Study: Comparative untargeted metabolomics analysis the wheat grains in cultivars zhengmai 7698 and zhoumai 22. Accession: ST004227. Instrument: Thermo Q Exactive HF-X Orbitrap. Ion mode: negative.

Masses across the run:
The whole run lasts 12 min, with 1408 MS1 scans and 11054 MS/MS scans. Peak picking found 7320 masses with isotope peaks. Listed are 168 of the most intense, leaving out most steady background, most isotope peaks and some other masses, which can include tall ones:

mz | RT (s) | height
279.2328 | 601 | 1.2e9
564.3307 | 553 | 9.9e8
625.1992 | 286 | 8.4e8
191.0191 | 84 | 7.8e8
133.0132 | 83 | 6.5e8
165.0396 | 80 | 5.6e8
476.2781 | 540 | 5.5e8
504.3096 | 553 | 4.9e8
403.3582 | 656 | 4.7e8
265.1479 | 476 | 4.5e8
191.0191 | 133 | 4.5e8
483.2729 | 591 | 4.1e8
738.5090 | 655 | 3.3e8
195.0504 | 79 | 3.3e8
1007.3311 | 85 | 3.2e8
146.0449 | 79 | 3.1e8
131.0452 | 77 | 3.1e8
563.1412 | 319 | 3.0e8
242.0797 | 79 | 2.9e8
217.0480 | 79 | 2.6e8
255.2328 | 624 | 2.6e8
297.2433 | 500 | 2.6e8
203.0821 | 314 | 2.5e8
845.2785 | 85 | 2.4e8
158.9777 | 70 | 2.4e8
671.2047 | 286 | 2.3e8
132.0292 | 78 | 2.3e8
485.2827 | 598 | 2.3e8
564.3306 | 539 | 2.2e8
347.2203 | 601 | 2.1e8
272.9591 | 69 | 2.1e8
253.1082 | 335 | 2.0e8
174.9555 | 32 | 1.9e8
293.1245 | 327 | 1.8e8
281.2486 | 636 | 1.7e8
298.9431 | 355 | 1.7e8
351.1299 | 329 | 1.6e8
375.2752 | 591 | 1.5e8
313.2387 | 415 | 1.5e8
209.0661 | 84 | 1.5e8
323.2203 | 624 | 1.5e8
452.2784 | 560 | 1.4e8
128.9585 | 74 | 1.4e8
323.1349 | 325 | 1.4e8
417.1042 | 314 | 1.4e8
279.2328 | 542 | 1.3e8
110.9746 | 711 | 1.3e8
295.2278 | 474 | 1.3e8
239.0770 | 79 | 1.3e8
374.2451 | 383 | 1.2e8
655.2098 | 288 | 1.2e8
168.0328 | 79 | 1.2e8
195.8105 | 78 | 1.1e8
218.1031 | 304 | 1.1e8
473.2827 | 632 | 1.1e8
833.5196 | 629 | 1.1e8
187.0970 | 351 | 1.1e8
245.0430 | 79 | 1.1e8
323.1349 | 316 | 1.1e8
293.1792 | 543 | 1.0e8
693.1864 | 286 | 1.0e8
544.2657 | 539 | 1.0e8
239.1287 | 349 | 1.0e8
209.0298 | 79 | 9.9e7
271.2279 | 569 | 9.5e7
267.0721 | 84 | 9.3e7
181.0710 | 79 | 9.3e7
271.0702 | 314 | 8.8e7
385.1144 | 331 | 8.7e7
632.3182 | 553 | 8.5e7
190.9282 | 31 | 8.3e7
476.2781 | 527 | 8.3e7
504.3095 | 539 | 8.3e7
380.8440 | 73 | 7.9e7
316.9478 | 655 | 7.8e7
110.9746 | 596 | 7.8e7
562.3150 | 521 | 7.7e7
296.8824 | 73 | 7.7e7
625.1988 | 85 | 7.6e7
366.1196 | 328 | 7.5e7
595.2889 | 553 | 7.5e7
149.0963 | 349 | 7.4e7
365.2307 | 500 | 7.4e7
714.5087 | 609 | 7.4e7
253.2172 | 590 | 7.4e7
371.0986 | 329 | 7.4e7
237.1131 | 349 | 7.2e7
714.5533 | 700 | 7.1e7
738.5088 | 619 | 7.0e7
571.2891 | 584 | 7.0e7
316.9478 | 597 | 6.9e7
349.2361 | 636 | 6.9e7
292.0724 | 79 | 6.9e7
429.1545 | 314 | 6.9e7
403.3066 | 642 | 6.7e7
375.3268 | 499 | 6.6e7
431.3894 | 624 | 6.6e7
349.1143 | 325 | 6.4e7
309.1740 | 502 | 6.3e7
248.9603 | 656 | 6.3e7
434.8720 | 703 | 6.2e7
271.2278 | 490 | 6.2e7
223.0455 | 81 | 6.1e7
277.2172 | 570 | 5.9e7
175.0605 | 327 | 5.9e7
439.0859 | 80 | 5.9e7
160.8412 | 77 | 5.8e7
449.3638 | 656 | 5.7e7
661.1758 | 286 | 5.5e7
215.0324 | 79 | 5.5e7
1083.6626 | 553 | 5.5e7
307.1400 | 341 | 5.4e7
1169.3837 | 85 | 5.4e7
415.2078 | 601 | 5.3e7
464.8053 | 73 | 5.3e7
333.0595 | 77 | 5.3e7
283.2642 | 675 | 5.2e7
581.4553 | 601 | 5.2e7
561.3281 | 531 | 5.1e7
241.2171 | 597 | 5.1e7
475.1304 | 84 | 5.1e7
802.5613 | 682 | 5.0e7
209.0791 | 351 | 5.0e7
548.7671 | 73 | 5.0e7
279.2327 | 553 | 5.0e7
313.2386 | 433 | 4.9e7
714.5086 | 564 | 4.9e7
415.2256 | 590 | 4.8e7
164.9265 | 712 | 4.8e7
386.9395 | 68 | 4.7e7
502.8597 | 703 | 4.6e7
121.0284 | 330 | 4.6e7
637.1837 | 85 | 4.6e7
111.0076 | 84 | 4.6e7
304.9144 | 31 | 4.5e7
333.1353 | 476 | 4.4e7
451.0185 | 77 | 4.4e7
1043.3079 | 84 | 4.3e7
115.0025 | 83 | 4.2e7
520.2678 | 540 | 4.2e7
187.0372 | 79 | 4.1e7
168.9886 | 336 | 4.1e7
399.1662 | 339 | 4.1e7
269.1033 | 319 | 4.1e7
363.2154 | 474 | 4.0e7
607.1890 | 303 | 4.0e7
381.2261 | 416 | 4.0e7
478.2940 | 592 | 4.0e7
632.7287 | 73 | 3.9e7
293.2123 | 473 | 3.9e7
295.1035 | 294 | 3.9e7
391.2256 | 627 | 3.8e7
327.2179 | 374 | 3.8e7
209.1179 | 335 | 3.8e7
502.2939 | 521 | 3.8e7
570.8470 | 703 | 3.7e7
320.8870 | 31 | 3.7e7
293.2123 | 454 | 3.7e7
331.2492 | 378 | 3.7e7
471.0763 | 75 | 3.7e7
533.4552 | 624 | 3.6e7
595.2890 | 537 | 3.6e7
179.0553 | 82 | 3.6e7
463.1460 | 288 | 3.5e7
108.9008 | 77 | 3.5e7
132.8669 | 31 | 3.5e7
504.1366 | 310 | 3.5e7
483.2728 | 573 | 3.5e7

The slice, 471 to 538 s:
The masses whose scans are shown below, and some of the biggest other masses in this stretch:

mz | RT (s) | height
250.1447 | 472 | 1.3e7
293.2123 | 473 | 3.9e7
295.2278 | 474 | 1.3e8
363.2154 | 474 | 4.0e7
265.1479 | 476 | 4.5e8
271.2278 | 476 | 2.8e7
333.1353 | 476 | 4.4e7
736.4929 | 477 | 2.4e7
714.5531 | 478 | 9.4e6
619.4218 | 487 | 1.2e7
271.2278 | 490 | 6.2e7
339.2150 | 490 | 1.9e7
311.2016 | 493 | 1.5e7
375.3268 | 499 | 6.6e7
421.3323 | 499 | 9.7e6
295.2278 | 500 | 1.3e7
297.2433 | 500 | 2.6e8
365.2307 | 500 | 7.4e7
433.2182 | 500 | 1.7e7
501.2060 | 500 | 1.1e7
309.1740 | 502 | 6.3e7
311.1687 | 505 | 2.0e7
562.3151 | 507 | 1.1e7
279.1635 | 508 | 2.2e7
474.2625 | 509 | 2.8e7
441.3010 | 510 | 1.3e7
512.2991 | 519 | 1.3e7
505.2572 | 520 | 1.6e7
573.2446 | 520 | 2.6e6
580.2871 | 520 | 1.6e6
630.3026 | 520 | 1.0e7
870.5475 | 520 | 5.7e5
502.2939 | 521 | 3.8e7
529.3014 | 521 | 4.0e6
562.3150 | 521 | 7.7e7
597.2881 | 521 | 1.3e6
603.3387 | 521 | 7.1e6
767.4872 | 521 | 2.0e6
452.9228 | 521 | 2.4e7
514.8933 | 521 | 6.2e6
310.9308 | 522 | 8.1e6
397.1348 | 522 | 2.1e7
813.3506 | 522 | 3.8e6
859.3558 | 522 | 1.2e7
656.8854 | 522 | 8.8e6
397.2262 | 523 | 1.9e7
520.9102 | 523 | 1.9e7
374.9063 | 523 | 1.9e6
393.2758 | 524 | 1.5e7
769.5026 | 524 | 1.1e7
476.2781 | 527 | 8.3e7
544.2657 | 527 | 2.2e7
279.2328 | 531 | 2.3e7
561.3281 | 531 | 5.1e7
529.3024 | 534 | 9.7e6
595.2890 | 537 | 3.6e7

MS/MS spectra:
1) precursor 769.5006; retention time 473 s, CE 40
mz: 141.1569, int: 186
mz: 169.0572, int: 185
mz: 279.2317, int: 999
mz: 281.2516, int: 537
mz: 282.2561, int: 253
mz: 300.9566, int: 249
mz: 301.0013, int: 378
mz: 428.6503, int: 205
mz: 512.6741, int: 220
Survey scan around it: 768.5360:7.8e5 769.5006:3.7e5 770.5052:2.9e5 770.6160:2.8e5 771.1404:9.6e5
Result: The ion is C42H74O10P-. A better scan would help confirm this. The spectrum may be mixed.

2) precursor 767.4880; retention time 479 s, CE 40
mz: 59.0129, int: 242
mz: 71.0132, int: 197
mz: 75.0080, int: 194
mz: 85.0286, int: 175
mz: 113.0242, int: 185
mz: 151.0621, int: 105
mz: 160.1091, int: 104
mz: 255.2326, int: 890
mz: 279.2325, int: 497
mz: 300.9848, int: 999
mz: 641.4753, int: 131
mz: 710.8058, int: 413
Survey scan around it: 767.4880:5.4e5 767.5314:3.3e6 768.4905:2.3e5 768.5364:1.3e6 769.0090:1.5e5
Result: Ion formula probably C42H72O10P-. The spectrum may be mixed.

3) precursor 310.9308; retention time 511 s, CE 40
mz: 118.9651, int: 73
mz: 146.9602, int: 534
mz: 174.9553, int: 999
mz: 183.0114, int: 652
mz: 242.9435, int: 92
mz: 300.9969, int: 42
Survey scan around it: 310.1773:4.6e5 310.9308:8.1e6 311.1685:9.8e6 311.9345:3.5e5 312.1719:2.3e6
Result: Likely inorganic or metal-containing ion. (p = 0.80) The spectrum may be mixed.

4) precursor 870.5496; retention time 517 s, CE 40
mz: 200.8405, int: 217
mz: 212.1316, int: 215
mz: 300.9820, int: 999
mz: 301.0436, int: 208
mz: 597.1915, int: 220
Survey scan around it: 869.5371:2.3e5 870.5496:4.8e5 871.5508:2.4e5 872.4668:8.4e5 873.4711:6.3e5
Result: Ion formula probably C46H81NO12P-.

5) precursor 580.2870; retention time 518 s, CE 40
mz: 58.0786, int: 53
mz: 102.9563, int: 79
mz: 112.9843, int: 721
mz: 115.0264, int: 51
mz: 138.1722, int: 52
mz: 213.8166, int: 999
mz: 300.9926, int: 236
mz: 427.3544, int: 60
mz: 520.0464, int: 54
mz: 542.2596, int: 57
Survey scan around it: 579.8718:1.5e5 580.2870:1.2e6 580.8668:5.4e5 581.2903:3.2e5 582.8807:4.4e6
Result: Ion formula probably C24H48NNaO11P-. This ion alone may not settle the call. Much of the strong signal is not assigned to this ion.

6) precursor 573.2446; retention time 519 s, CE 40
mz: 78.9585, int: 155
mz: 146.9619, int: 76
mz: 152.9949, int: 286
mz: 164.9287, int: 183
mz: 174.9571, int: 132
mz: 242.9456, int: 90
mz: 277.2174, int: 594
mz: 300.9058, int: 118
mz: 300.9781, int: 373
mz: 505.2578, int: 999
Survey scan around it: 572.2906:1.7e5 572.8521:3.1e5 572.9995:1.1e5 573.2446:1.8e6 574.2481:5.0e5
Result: Ion formula probably C25H43NaO11P-. This ion alone may not settle the call.

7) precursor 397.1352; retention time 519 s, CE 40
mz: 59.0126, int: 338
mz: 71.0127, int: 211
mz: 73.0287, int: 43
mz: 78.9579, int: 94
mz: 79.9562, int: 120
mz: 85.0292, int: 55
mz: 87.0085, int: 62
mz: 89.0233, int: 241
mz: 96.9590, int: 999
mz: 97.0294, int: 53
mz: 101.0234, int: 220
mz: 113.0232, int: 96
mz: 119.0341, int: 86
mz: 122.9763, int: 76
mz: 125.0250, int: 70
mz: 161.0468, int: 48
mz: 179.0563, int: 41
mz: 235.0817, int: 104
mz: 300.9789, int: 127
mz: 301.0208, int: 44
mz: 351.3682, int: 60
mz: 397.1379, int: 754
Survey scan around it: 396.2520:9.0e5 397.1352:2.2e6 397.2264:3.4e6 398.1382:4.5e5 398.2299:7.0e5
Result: The ion is C15H25O12-. The spectrum may be mixed.

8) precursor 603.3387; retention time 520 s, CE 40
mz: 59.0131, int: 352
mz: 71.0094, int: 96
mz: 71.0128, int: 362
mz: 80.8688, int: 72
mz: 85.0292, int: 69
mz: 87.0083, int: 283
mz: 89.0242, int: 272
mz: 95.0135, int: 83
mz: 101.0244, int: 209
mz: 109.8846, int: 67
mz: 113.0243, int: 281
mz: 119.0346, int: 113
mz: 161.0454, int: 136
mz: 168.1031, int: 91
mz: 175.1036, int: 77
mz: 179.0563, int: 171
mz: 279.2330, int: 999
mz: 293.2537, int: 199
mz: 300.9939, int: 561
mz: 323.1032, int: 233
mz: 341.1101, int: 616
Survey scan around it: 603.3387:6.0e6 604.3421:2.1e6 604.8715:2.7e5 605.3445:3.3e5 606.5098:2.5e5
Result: Ion formula probably C30H51O12-. This ion alone may not settle the call.

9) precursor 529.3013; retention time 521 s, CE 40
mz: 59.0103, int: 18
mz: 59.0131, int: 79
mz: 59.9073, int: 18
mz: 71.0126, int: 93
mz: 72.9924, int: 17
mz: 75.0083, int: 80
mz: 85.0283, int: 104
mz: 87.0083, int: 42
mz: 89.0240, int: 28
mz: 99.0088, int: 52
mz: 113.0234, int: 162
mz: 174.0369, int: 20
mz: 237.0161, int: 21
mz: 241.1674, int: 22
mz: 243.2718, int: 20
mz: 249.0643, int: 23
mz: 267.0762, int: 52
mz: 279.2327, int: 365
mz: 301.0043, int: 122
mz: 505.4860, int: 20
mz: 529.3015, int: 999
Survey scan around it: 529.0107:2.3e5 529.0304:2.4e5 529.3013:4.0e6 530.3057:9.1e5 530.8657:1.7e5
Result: Formula: undetermined. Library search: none.

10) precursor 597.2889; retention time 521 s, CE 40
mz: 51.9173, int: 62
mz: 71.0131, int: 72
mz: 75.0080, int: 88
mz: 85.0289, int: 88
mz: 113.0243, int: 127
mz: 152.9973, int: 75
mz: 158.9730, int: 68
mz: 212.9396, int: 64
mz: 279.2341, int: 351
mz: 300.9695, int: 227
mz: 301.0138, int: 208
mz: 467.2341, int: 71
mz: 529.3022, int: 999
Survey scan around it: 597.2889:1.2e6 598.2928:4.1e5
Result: Ion formula probably C28H46NaO12-. This ion alone may not settle the call.

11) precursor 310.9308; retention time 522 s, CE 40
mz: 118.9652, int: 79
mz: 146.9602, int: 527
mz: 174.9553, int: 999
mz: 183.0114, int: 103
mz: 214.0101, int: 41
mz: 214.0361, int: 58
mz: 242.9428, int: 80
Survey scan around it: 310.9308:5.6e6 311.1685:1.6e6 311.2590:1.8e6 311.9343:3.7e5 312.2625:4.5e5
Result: Likely inorganic or metal-containing ion. (p = 0.80)

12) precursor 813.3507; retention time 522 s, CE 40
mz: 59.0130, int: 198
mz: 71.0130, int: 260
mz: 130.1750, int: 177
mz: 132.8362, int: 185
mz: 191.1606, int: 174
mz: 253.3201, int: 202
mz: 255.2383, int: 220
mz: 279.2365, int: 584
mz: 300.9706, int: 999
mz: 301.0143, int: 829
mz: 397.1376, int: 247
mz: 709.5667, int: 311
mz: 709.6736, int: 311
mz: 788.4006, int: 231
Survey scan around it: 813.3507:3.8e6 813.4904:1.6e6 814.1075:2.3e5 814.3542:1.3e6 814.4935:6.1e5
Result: Formula: undetermined. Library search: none.

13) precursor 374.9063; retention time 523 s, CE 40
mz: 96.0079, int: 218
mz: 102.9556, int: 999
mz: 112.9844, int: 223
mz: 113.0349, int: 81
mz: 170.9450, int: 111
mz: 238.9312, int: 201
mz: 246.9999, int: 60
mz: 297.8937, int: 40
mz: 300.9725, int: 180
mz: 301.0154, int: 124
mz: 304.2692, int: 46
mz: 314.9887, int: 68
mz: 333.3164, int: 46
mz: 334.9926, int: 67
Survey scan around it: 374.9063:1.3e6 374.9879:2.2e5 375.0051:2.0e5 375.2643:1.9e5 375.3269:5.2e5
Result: Reads as salt cluster ion (C5H5O10ClNa5-). A better scan would help confirm this. (p = 0.95)

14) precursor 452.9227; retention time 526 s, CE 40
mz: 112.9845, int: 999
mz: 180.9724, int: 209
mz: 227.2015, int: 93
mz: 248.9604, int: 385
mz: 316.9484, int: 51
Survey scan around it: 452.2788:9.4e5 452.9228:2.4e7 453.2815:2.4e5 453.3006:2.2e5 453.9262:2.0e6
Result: Likely inorganic or metal-containing ion. (p = 0.80)

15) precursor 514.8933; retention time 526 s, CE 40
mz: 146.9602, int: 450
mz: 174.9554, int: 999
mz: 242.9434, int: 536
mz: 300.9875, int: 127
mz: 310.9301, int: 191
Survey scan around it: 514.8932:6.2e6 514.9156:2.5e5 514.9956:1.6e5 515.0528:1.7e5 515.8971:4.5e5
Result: Likely inorganic or metal-containing ion. A better scan would help confirm this. (p = 0.78)

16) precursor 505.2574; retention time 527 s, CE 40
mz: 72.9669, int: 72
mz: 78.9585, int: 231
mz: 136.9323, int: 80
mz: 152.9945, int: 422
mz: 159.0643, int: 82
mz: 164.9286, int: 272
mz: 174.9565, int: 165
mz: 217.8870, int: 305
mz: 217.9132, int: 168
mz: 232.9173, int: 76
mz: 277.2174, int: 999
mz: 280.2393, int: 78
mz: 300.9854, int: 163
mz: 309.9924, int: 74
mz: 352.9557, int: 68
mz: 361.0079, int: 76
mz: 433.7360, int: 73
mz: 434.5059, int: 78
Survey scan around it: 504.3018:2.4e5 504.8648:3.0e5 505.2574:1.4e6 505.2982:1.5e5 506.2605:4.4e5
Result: The ion is C24H42O9P-.

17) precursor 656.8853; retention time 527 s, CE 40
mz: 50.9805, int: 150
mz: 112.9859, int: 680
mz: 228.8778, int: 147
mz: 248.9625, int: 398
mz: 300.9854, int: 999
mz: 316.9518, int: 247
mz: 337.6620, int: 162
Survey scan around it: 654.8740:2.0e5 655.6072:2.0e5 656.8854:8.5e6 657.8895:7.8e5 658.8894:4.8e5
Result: Likely inorganic or metal-containing ion. (p = 0.80)

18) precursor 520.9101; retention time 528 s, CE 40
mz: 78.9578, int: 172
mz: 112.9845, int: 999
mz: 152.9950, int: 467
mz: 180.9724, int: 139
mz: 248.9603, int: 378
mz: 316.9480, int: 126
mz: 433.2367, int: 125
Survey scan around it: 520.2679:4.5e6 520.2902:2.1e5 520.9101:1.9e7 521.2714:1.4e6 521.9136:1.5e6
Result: Likely inorganic or metal-containing ion. (p = 0.80)

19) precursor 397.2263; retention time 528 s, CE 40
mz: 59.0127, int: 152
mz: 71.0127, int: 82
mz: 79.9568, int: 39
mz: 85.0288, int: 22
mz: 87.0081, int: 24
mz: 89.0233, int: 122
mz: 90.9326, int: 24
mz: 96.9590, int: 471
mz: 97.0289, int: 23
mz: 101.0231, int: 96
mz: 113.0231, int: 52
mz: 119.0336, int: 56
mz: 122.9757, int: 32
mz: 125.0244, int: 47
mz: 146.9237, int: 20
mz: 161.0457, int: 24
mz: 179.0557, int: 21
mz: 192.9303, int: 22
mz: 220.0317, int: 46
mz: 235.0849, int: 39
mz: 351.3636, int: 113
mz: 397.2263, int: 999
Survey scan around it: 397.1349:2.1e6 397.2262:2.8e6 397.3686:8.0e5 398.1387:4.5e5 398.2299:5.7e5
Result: Formula: undetermined. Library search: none. The spectrum may be mixed.

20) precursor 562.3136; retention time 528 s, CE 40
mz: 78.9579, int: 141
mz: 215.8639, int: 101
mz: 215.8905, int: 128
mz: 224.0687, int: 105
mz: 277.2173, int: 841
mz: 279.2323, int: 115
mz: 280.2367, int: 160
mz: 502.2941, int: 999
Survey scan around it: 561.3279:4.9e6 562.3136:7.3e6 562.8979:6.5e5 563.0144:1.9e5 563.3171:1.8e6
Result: Ion formula probably C27H49NO9P-. A better scan would help confirm this.

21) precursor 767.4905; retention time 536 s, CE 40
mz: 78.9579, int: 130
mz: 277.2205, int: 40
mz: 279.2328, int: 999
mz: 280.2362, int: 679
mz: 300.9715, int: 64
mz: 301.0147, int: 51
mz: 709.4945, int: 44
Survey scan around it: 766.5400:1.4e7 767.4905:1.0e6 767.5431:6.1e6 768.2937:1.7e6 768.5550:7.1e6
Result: The ion is C42H72O10P-. The spectrum may be mixed.

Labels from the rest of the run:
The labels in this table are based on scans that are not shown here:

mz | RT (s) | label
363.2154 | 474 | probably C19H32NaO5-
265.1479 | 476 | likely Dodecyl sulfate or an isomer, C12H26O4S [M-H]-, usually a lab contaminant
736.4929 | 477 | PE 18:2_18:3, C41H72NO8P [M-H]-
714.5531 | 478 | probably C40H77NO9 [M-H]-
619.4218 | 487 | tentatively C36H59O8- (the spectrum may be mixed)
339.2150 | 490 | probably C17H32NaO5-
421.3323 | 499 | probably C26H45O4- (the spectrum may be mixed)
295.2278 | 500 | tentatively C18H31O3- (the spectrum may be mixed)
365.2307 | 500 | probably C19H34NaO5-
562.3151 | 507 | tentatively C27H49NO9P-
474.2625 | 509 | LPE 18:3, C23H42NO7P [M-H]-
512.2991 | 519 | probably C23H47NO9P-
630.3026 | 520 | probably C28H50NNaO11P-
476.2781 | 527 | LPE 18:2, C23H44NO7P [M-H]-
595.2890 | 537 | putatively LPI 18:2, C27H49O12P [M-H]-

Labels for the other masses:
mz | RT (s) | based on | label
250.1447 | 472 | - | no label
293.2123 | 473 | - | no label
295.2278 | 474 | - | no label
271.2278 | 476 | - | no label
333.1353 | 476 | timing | probably [M-H+HCOONa]- of the molecule that gives 265.1479 (likely Dodecyl sulfate or an isomer), usually a lab contaminant
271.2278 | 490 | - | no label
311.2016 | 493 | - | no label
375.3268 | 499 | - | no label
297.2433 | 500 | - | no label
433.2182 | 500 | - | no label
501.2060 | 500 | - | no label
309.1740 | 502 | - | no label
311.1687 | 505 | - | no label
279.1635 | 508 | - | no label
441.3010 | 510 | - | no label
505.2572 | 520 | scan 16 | probably C24H42O9P-
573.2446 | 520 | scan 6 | tentatively C25H43NaO11P-
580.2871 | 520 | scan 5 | tentatively C24H48NNaO11P- (the spectrum may be mixed)
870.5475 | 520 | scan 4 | tentatively C46H81NO12P-
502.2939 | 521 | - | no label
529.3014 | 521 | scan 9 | no label
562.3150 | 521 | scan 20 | tentatively C27H49NO9P-
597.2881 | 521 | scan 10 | tentatively C28H46NaO12-
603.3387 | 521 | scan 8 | tentatively C30H51O12-
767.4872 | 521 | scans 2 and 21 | tentatively C42H72O10P- (the spectrum may be mixed)
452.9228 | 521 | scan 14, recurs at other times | probably an inorganic or metal-containing ion (perhaps background, or a peak's tail)
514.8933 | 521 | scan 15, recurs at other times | probably an inorganic or metal-containing ion (perhaps background, or a peak's tail)
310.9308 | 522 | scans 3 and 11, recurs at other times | probably an inorganic or metal-containing ion (perhaps background, or a peak's tail)
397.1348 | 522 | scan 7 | probably C15H25O12- (the spectrum may be mixed)
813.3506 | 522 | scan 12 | no label
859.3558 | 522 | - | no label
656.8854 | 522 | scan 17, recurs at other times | probably an inorganic or metal-containing ion (perhaps background, or a peak's tail)
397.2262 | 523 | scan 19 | no label
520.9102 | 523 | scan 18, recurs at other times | probably an inorganic or metal-containing ion (perhaps background, or a peak's tail)
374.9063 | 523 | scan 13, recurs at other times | probably a salt cluster ion (perhaps background, or a peak's tail)
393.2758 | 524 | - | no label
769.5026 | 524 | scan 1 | probably C42H74O10P- (the spectrum may be mixed)
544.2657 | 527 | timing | probably [M-H+HCOONa]- of the molecule that gives 476.2781 (LPE 18:2)
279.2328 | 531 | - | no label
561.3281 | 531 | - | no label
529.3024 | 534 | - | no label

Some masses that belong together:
- At 476 s, 2 masses probably come from one molecule, likely Dodecyl sulfate or an isomer (C12H26O4S), usually a lab contaminant: 265.1479 [M-H]- and 333.1353 [M-H+HCOONa]-.
- At 527 s, 2 masses probably come from one molecule, LPE 18:2 (C23H44NO7P): 476.2781 [M-H]- and 544.2657 [M-H+HCOONa]-.